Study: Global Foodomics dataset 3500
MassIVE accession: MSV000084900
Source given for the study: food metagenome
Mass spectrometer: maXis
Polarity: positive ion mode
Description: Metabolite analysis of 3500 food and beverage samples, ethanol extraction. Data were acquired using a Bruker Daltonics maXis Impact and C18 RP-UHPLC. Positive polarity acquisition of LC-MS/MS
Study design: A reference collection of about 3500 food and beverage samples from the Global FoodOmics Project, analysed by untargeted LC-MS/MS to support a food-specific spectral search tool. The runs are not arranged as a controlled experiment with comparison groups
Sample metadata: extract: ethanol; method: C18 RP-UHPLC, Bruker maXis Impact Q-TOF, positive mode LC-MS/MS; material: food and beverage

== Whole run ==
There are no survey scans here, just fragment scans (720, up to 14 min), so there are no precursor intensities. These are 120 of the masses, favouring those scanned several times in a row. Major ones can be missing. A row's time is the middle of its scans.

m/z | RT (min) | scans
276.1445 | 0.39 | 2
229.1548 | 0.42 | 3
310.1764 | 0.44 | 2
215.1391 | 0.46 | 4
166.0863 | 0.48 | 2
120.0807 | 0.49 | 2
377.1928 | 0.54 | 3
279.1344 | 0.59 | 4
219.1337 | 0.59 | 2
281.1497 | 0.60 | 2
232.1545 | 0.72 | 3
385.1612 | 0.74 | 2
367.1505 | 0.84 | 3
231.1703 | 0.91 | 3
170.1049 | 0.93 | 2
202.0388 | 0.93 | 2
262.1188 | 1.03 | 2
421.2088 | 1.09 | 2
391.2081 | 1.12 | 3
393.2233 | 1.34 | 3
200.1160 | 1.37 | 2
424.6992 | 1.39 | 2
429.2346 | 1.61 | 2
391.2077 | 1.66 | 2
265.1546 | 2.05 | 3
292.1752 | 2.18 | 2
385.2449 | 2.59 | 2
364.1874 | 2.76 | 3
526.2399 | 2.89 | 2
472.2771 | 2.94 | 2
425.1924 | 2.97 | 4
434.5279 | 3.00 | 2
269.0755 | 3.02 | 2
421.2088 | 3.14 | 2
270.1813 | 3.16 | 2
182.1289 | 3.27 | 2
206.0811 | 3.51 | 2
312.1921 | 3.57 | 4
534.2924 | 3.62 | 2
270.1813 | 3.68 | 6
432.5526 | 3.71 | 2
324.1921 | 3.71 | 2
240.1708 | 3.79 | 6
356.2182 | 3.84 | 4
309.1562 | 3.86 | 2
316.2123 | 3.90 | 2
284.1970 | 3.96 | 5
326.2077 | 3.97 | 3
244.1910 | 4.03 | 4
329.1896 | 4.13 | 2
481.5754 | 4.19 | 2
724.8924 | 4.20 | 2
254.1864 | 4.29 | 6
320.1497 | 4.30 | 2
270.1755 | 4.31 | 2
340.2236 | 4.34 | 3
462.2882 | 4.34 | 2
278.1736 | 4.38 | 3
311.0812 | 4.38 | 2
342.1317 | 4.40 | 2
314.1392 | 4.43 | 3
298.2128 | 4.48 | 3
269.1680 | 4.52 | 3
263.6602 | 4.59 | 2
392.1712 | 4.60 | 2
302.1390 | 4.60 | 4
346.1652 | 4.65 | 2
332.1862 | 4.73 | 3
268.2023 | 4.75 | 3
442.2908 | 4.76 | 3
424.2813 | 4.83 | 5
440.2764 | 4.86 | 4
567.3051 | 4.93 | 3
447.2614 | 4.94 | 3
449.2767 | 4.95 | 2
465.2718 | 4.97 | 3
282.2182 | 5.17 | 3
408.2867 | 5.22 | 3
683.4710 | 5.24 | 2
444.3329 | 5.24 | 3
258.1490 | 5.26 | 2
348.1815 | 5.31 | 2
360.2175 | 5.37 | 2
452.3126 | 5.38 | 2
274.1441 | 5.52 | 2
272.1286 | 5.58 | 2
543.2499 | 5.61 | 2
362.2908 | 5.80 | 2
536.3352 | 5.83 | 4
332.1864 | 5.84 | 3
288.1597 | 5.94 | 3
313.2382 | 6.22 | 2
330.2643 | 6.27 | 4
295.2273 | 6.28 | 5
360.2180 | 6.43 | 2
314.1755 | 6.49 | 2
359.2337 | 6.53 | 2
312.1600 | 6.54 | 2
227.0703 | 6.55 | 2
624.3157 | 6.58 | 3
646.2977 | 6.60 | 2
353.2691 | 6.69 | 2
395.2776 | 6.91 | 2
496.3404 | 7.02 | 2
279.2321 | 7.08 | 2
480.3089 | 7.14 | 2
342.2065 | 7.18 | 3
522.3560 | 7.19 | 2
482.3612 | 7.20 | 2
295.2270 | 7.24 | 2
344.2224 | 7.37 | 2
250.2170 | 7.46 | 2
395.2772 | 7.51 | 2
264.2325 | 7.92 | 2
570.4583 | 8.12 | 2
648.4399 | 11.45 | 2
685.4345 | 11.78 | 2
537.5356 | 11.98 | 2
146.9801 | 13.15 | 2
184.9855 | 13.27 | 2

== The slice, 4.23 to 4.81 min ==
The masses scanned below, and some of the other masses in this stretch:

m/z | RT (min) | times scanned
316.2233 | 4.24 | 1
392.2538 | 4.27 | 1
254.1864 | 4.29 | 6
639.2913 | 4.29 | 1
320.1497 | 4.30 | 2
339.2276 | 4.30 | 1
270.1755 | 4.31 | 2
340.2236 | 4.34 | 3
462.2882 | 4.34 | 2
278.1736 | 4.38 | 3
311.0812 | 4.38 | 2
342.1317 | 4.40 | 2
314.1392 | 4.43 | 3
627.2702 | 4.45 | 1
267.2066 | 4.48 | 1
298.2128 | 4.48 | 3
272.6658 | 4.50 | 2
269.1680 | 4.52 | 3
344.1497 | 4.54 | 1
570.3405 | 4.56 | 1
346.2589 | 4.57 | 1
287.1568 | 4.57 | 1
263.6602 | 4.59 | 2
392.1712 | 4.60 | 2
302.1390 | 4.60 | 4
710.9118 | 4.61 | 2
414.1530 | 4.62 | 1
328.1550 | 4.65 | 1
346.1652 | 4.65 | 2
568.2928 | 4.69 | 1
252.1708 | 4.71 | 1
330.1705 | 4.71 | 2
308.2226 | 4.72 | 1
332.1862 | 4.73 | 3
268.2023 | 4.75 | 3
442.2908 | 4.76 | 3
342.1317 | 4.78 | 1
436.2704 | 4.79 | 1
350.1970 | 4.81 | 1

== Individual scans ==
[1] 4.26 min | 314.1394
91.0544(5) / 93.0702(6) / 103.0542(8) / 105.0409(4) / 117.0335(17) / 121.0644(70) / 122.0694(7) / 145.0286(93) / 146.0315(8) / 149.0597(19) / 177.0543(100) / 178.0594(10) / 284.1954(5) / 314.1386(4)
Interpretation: feruloyltyramine, C18H19NO4, [M+H]+, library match (level 2). SMILES COc1cc(C=CC(=O)NCCc2ccc(O)cc2)ccc1O A positional isomer or stereoisomer could give the same spectrum.
Peaks: 91.0544 C7H7+ benzyl/tropylium; 93.0702 C7H9+; 103.0542 C8H7+; 117.0335 C8H5O+ (C10H15NO3 lost); 121.0644 C8H9O+ from *CCc1ccc(O)cc1; 145.0286 C9H5O2+ (C9H15NO2 lost); 149.0597 C9H9O2+ from *C=Cc1ccc(O)c(OC)c1; 177.0543 C10H9O3+ feruloyl acylium; 314.1386 C18H20NO4+ precursor

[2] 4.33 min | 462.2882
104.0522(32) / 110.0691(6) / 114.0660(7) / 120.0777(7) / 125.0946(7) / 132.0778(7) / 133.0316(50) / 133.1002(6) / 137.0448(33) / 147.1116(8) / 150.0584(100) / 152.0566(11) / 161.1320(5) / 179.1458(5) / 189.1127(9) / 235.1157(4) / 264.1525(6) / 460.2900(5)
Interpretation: Fragments with one fitting formula: 161.1320 C12H17+, 114.0660 C4H8N3O+.

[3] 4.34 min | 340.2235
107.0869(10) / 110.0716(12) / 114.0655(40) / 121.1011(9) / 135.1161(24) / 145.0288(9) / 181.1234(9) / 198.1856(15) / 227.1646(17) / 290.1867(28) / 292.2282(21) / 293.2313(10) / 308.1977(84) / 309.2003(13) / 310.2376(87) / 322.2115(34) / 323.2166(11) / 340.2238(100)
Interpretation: Neutral losses: H2O to 322.2115, CH4O to 308.1977. Fragments with one fitting formula: 135.1161 C10H15+, 121.1011 C9H13+, 110.0716 C5H8N3+.

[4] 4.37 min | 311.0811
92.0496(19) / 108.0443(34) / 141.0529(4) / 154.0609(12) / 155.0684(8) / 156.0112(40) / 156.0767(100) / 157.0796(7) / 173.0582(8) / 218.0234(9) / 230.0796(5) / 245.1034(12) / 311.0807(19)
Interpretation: [M+H]+ of C12H14N4O4S, probably Sulfadimethoxine, COc1cc(NS(=O)(=O)c2ccc(N)cc2)nc(OC)n1. Confidence 0.79. Class: Benzene and substituted derivatives.
Peaks: 92.0496 C6H6N+ from *c1ccc(N)cc1; 108.0443 C6H6NO+; 154.0609 C6H8N3O2+ from *Nc1cc(OC)nc(OC)n1; 156.0112 C6H6NO2S+ from *S(=O)(=O)c1ccc(N)cc1; 156.0767 C6H10N3O2+ from *Nc1cc(OC)nc(OC)n1; 218.0234 C6H8N3O4S+ from *S(=O)(=O)Nc1cc(OC)nc(OC)n1; 245.1034 C12H13N4O2+ (H2O2S lost); 311.0807 C12H15N4O4S+ precursor
Possible structures for C12H14N4O4S [M+H]+ (probability): Sulfadimethoxine, COc1cc(NS(=O)(=O)c2ccc(N)cc2)nc(OC)n1 (0.79); sulphamoprine, COc1cc(OC)nc(NS(=O)(=O)c2ccc(N)cc2)n1 (0.09); Sulfadoxine, COc1ncnc(NS(=O)(=O)c2ccc(N)cc2)c1OC (0.05); other (0.07)

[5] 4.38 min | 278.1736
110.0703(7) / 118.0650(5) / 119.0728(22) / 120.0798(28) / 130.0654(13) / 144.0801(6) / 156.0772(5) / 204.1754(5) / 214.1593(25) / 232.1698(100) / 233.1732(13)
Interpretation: Fragments with one fitting formula: 144.0801 C10H10N+, 130.0654 C9H8N+.

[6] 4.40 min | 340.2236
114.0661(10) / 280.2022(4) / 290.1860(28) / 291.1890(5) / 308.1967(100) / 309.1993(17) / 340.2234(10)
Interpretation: Ion formula probably C17H30N3O4+. Confidence 0.50.
Peaks: 114.0661 C4H8N3O+; 280.2022 C15H26N3O2+ (C2H4O2 lost); 290.1860 C16H24N3O2+; 308.1967 C16H26N3O3+ (CH4O lost); 340.2234 C17H30N3O4+ precursor

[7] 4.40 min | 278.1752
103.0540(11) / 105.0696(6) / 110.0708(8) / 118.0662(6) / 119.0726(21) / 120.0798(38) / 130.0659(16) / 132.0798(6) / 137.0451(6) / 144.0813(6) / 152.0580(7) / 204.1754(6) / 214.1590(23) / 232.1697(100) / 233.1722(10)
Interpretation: Ion C16H24NO3+, likely [M+H]+ of C16H23NO3; structure open. Confidence 0.96. Class: Carboxylic acids and derivatives.
Peaks: 103.0540 C8H7+ (C8H17NO3 lost); 105.0696 C8H9+ (C8H15NO3 lost); 119.0726 C8H9N+•; 120.0798 C8H10N+ (C8H14O3 lost); 130.0659 C9H8N+ (C7H16O3 lost); 132.0798 C9H10N+ (C7H14O3 lost); 144.0813 C10H10N+ (C6H14O3 lost); 204.1754 C14H22N+ (C2H2O3 lost); 214.1590 C15H20N+ (CH2O2 + H2O lost); 232.1697 C15H22NO+ (CH2O2 lost)
Possible structures for C16H23NO3 [M+H]+ (probability): CCCCCC(=O)CNC(Cc1ccccc1)C(=O)O (in silico) (0.18); other (0.82)

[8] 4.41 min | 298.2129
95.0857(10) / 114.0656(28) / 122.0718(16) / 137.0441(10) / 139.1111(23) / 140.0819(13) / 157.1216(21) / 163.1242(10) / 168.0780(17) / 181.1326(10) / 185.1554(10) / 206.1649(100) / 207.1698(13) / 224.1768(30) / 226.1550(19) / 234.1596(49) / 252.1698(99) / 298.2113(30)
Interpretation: Ion C15H28N3O3+, likely [M+H]+ of C15H27N3O3; structure open. Confidence 0.76.
Peaks: 95.0857 C7H11+; 114.0656 C4H8N3O+ (C11H20O2 lost); 122.0718 C6H8N3+ (C9H20O3 lost); 139.1111 C9H15O+ (C6H13N3O2 lost); 140.0819 C6H10N3O+ (C9H18O2 lost); 157.1216 C9H17O2+ (C6H11N3O lost); 168.0780 C9H12O3+•; 181.1326 C10H17N2O+ (C5H11NO2 lost); 206.1649 C12H20N3+ (C3H8O3 lost); 226.1550 C11H20N3O2+ (C4H8O lost); 234.1596 C13H20N3O+; 252.1698 C13H22N3O2+ (C2H6O lost); 298.2113 C15H28N3O3+ precursor

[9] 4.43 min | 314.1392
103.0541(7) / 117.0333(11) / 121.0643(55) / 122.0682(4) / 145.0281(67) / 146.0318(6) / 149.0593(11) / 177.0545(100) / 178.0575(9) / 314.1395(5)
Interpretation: [M+H]+, C18H19NO4, C(=O)(C=Cc1ccc(O)c(OC)c1)NCCc1ccc(O)cc1, feruloyltyramine [level 2].
Peaks: 103.0541 C8H7+; 117.0333 C8H5O+ (C10H15NO3 lost); 121.0643 C8H9O+ from *CCc1ccc(O)cc1; 145.0281 C9H5O2+ (C9H15NO2 lost); 149.0593 C9H9O2+ from *C=Cc1ccc(O)c(OC)c1; 177.0545 C10H9O3+ feruloyl acylium; 314.1395 C18H20NO4+ precursor

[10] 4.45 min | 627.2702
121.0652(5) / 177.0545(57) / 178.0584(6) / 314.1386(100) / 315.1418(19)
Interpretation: Appears at about the same time as scan 1, and the two masses fit one molecule, C18H19NO4, as [M+H]+ there and [2M+H]+ here. The ion is then C36H39N2O8+.
Peaks: 121.0652 C8H9O+; 177.0545 C10H9O3+; 314.1386 C18H20NO4+

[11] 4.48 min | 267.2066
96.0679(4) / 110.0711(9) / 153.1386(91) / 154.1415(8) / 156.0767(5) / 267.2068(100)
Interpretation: Formula candidates: C15H27N2O2+ 0.35. Fragments with one fitting formula: 153.1386 C9H17N2+.

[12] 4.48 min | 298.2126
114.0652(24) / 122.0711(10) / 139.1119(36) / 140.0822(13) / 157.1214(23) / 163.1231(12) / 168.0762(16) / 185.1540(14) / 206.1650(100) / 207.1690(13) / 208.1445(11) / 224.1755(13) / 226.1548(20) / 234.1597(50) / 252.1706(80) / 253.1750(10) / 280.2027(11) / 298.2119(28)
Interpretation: Ion C15H28N3O3+, likely [M+H]+ of C15H27N3O3; structure open. Confidence 0.77.
Peaks: 114.0652 C4H8N3O+ (C11H20O2 lost); 122.0711 C6H8N3+ (C9H20O3 lost); 139.1119 C9H15O+ (C6H13N3O2 lost); 140.0822 C6H10N3O+ (C9H18O2 lost); 157.1214 C9H17O2+ (C6H11N3O lost); 163.1231 C10H15N2+ (C5H13NO3 lost); 168.0762 C7H10N3O2+ (C8H18O lost); 185.1540 C11H21O2+ (C4H7N3O lost); 206.1650 C12H20N3+ (C3H8O3 lost); 208.1445 C11H18N3O+ (C4H10O2 lost); 224.1755 C12H22N3O+ (C3H6O2 lost); 226.1548 C11H20N3O2+ (C4H8O lost); 234.1597 C13H20N3O+; 252.1706 C13H22N3O2+ (C2H6O lost); 280.2027 C15H26N3O2+ (H2O lost); 298.2119 C15H28N3O3+ precursor

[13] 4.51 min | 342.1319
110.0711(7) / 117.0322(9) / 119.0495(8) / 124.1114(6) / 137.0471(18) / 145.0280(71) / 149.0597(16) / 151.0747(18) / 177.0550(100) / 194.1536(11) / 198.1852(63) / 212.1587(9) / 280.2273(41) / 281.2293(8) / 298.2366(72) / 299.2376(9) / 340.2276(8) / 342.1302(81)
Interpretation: Ion formula probably C17H21NNaO5+. Confidence 0.54.
Peaks: 119.0495 C8H7O+; 124.1114 C8H14N+; 137.0471 C7H7NO2+•; 145.0280 C9H5O2+ (C8H16NNaO3 lost); 149.0597 C9H9O2+ (C8H12NNaO3 lost); 151.0747 C9H11O2+ (C8H10NNaO3 lost); 177.0550 C10H9O3+ (C7H12NNaO2 lost); 342.1302 C17H21NNaO5+ precursor

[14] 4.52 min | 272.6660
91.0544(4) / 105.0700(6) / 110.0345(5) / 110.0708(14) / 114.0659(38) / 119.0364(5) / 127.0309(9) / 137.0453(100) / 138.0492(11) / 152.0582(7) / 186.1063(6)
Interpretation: Unknown.

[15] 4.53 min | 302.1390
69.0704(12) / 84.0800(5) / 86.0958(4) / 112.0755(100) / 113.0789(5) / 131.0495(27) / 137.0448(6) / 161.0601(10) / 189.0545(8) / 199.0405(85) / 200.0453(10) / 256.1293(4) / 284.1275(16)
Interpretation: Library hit: O=C(C1OC1C=Cc1ccc2c(c1)OCO2)N1CCCCC1; C17H19NO4; [M+H]+. A positional isomer or stereoisomer could give the same spectrum.
Peaks: 84.0800 C5H10N+ tetrahydropyridinium (piperidine type); 86.0958 C5H12N+ from *N1CCCCC1; 112.0755 C6H10NO+ from *C(=O)N1CCCCC1; 131.0495 C9H7O+ (C8H13NO3 lost); 161.0601 C10H9O2+ (C7H11NO2 lost); 189.0545 C11H9O3+ from *C1OC1C=Cc1ccc2c(c1)OCO2; 284.1275 C17H18NO3+ (H2O lost)

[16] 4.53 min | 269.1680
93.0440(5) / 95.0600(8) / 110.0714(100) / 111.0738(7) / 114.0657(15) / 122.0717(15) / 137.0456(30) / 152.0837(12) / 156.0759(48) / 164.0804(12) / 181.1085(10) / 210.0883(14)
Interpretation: Fragments with one fitting formula: 114.0657 C4H8N3O+, 95.0600 C5H7N2+.

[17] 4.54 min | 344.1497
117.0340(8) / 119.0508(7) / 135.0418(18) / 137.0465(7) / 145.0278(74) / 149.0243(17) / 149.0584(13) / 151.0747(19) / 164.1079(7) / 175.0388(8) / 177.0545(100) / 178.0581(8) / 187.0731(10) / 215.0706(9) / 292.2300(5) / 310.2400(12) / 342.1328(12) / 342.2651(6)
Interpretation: The ion is C19H22NO5+. Confidence 1.00.
Peaks: 117.0340 C8H5O+; 145.0278 C9H5O2+ (C10H17NO3 lost); 151.0747 C9H11O2+ (C10H11NO3 lost); 175.0388 C10H7O3+ (C9H15NO2 lost); 177.0545 C10H9O3+ (C9H13NO2 lost); 215.0706 C13H11O3+ (C6H11NO2 lost)

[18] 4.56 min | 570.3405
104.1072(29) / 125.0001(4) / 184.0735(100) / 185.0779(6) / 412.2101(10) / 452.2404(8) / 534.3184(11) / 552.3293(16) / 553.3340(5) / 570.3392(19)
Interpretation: Tentatively the lipid LPC 18:1;O3 (C26H52NO10P, [M+H]+). Confidence 0.92.
Peaks: 104.1072 C5H14NO+; 125.0001 C2H6O4P+; 184.0735 C5H15NO4P+; 412.2101 C17H35NO8P+ (C9H18O2 lost); 452.2404 C20H39NO8P+ (C6H14O2 lost); 534.3184 C26H49NO8P+ (2 H2O lost); 552.3293 C26H51NO9P+ (H2O lost); 570.3392 C26H53NO10P+ precursor

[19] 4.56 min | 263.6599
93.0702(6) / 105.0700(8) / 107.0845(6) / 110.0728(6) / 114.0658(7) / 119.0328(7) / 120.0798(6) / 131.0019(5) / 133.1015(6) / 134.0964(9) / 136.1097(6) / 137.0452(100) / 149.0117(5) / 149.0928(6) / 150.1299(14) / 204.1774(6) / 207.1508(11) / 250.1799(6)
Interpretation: No confident match or formula.

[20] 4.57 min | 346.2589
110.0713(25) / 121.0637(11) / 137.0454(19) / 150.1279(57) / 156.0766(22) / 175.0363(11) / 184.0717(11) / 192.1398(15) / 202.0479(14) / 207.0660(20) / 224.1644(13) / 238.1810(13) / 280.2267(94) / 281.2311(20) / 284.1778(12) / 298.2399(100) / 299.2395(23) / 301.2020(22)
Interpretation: Ion formula probably C18H36NO5+. The call may need more than this one scan.

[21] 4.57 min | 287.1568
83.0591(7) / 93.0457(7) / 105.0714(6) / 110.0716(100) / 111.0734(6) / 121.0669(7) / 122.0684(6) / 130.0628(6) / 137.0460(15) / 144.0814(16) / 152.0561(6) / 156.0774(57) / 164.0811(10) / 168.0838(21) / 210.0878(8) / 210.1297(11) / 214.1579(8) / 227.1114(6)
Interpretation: Fragments with one fitting formula: 164.0811 C8H10N3O+.

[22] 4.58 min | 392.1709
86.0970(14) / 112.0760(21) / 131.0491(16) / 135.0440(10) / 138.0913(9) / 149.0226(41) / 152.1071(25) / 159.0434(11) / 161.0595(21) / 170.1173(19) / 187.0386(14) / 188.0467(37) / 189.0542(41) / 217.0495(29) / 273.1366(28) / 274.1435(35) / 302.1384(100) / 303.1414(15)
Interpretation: Fragments with one fitting formula: 170.1173 C9H16NO2+, 152.1071 C9H14NO+, 138.0913 C8H12NO+, 112.0760 C6H10NO+, 86.0970 C5H12N+.

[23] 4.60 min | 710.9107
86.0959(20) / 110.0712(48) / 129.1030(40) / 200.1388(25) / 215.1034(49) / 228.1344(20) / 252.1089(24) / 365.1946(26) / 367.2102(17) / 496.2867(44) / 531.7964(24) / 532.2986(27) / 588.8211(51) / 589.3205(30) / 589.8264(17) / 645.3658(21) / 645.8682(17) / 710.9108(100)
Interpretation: Fragments with one fitting formula: 110.0712 C5H8N3+, 86.0959 C5H12N+.

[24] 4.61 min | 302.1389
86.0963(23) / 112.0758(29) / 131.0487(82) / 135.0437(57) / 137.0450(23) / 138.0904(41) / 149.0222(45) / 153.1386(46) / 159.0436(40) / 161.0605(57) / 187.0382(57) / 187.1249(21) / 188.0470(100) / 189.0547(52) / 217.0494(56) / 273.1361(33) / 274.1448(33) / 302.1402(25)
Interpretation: Ion C17H20NO4+, likely [M+H]+ of C17H19NO4; structure open. Confidence 0.93.
Peaks: 86.0963 C5H12N+; 112.0758 C6H10NO+ (C11H10O3 lost); 131.0487 C9H7O+ (C8H13NO3 lost); 135.0437 C8H7O2+ (C9H13NO2 lost); 138.0904 C8H12NO+ (C9H8O3 lost); 159.0436 C10H7O2+ (C7H13NO2 lost); 161.0605 C10H9O2+ (C7H11NO2 lost); 187.0382 C11H7O3+ (C6H13NO lost); 188.0470 C11H8O3+•; 189.0547 C11H9O3+ (C6H11NO lost); 217.0494 C12H9O4+ (C5H11N lost); 273.1361 C16H19NO3+•; 302.1402 C17H20NO4+ precursor
Possible structures for C17H19NO4 [M+H]+ (probability): O=C(C=CC1OC1c1ccc2c(c1)OCO2)N1CCCCC1 (in silico) (0.11); other (0.89)

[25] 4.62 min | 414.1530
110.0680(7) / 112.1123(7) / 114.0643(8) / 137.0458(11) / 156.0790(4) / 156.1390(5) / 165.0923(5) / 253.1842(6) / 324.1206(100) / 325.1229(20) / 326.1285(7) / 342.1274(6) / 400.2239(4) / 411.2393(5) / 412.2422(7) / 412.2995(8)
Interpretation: The ion is C20H25NNaO7+. This ion alone may not settle the call. Confidence 0.91.
Peaks: 112.1123 C7H14N+; 156.0790 C9H11NNa+; 156.1390 C9H18NO+; 324.1206 C17H19NNaO4+ (C3H6O3 lost)

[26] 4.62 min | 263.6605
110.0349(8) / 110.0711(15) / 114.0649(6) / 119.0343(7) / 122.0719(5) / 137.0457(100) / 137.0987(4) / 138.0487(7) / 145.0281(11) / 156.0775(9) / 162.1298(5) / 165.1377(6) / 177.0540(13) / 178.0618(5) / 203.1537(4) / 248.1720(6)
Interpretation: No confident match or formula.

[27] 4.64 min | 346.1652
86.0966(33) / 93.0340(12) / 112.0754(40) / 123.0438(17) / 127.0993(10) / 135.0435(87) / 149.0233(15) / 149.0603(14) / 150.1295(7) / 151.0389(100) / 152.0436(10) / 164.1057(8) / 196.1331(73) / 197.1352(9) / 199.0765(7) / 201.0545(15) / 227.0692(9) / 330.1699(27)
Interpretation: Ion C19H24NO5+, likely [M+H]+ of C19H23NO5; structure open. Confidence 0.87.
Peaks: 86.0966 C5H12N+; 93.0340 C6H5O+; 112.0754 C6H10NO+; 123.0438 C7H7O2+; 135.0435 C8H7O2+; 149.0233 C8H5O3+ (C11H19NO2 lost); 149.0603 C9H9O2+ (C10H15NO3 lost); 151.0389 C8H7O3+ (C11H17NO2 lost); 196.1331 C11H18NO2+ (C8H6O3 lost); 201.0545 C12H9O3+ (C7H15NO2 lost); 227.0692 C14H11O3+ (C5H13NO2 lost)
Possible structures for C19H23NO5 [M+H]+ (probability): O=C(C=CC=CC(O)C(O)c1ccc2c(c1)OCO2)N1CCCCC1 (in silico) (0.17); other (0.83)

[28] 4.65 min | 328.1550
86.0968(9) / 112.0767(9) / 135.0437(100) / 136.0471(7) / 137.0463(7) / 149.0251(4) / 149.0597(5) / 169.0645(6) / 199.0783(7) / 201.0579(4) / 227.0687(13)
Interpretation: The ion is C19H22NO4+. Confidence 1.00.
Peaks: 86.0968 C5H12N+; 135.0437 C8H7O2+ (C11H15NO2 lost); 149.0597 C9H9O2+ (C10H13NO2 lost); 169.0645 C12H9O+ (C7H13NO3 lost)

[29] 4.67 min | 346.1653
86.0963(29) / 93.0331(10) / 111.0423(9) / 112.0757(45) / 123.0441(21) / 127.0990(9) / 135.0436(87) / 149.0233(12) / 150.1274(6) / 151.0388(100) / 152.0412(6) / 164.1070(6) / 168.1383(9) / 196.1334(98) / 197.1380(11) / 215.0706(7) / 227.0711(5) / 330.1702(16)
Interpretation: The ion is C19H24NO5+. Confidence 0.99.
Peaks: 86.0963 C5H12N+; 93.0331 C6H5O+; 112.0757 C6H10NO+; 123.0441 C7H7O2+; 135.0436 C8H7O2+; 149.0233 C8H5O3+ (C11H19NO2 lost); 150.1274 C10H16N+ (C9H8O5 lost); 151.0388 C8H7O3+ (C11H17NO2 lost); 164.1070 C10H14NO+ (C9H10O4 lost); 168.1383 C10H18NO+ (C9H6O4 lost); 196.1334 C11H18NO2+ (C8H6O3 lost); 215.0706 C13H11O3+ (C6H13NO2 lost); 227.0711 C14H11O3+ (C5H13NO2 lost)

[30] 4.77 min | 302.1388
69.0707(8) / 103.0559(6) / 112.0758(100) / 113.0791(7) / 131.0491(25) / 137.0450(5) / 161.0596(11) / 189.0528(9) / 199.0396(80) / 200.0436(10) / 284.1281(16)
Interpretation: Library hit: O=C(C1OC1C=Cc1ccc2c(c1)OCO2)N1CCCCC1; C17H19NO4; [M+H]+.
Peaks: 112.0758 C6H10NO+ from *C(=O)N1CCCCC1; 131.0491 C9H7O+ (C8H13NO3 lost); 161.0596 C10H9O2+ (C7H11NO2 lost); 199.0396 C12H7O3+ (C5H13NO lost); 284.1281 C17H18NO3+ (H2O lost)

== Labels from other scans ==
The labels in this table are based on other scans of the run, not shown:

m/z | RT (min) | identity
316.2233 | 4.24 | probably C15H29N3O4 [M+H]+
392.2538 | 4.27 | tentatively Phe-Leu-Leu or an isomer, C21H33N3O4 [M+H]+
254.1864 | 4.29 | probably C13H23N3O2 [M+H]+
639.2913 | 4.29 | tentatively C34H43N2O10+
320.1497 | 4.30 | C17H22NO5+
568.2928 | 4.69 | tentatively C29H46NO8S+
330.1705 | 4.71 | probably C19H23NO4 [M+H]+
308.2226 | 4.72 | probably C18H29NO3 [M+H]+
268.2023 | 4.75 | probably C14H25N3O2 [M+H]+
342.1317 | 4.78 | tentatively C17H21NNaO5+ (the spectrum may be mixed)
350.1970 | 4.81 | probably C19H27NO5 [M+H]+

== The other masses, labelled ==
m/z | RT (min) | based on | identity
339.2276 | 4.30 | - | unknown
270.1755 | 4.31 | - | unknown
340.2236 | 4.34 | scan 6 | tentatively C17H30N3O4+
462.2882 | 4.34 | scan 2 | unknown
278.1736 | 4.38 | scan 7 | probably C16H23NO3 [M+H]+
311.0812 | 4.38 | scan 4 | likely Sulfadimethoxine, C12H14N4O4S [M+H]+, often an added standard
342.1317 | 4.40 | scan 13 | tentatively C17H21NNaO5+
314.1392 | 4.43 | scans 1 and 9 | putatively feruloyltyramine, C18H19NO4 [M+H]+
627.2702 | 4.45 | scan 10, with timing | probably [2M+H]+ of the molecule that gives 314.1392 (putatively feruloyltyramine)
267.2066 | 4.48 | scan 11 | unknown
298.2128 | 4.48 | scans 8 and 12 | probably C15H27N3O3 [M+H]+
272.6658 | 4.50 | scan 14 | unknown
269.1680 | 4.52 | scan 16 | unknown
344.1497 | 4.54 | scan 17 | C19H22NO5+
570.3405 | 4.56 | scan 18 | tentatively LPC 18:1;O3, C26H52NO10P [M+H]+
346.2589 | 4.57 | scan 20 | tentatively C18H36NO5+
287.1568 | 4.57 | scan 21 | unknown
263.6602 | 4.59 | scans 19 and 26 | unknown
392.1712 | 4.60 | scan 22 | unknown
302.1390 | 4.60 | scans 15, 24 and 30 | putatively O=C(C1OC1C=Cc1ccc2c(c1)OCO2)N1CCCCC1, C17H19NO4 [M+H]+
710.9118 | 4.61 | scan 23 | unknown
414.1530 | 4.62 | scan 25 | probably C20H25NNaO7+
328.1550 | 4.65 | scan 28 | C19H22NO4+
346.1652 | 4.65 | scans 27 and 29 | probably C19H23NO5 [M+H]+
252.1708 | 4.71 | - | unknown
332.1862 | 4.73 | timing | probably [M+H-H2O]+ of the molecule that gives 350.1970 (C19H27NO5)
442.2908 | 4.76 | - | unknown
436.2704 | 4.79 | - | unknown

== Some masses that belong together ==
- At 4.43 min, 2 masses probably come from one molecule, putatively feruloyltyramine (C18H19NO4): 314.1392 [M+H]+ and 627.2702 [2M+H]+.
- At 4.81 min, 2 masses probably come from one molecule, C19H27NO5: 350.1970 [M+H]+ and 332.1862 [M+H-H2O]+.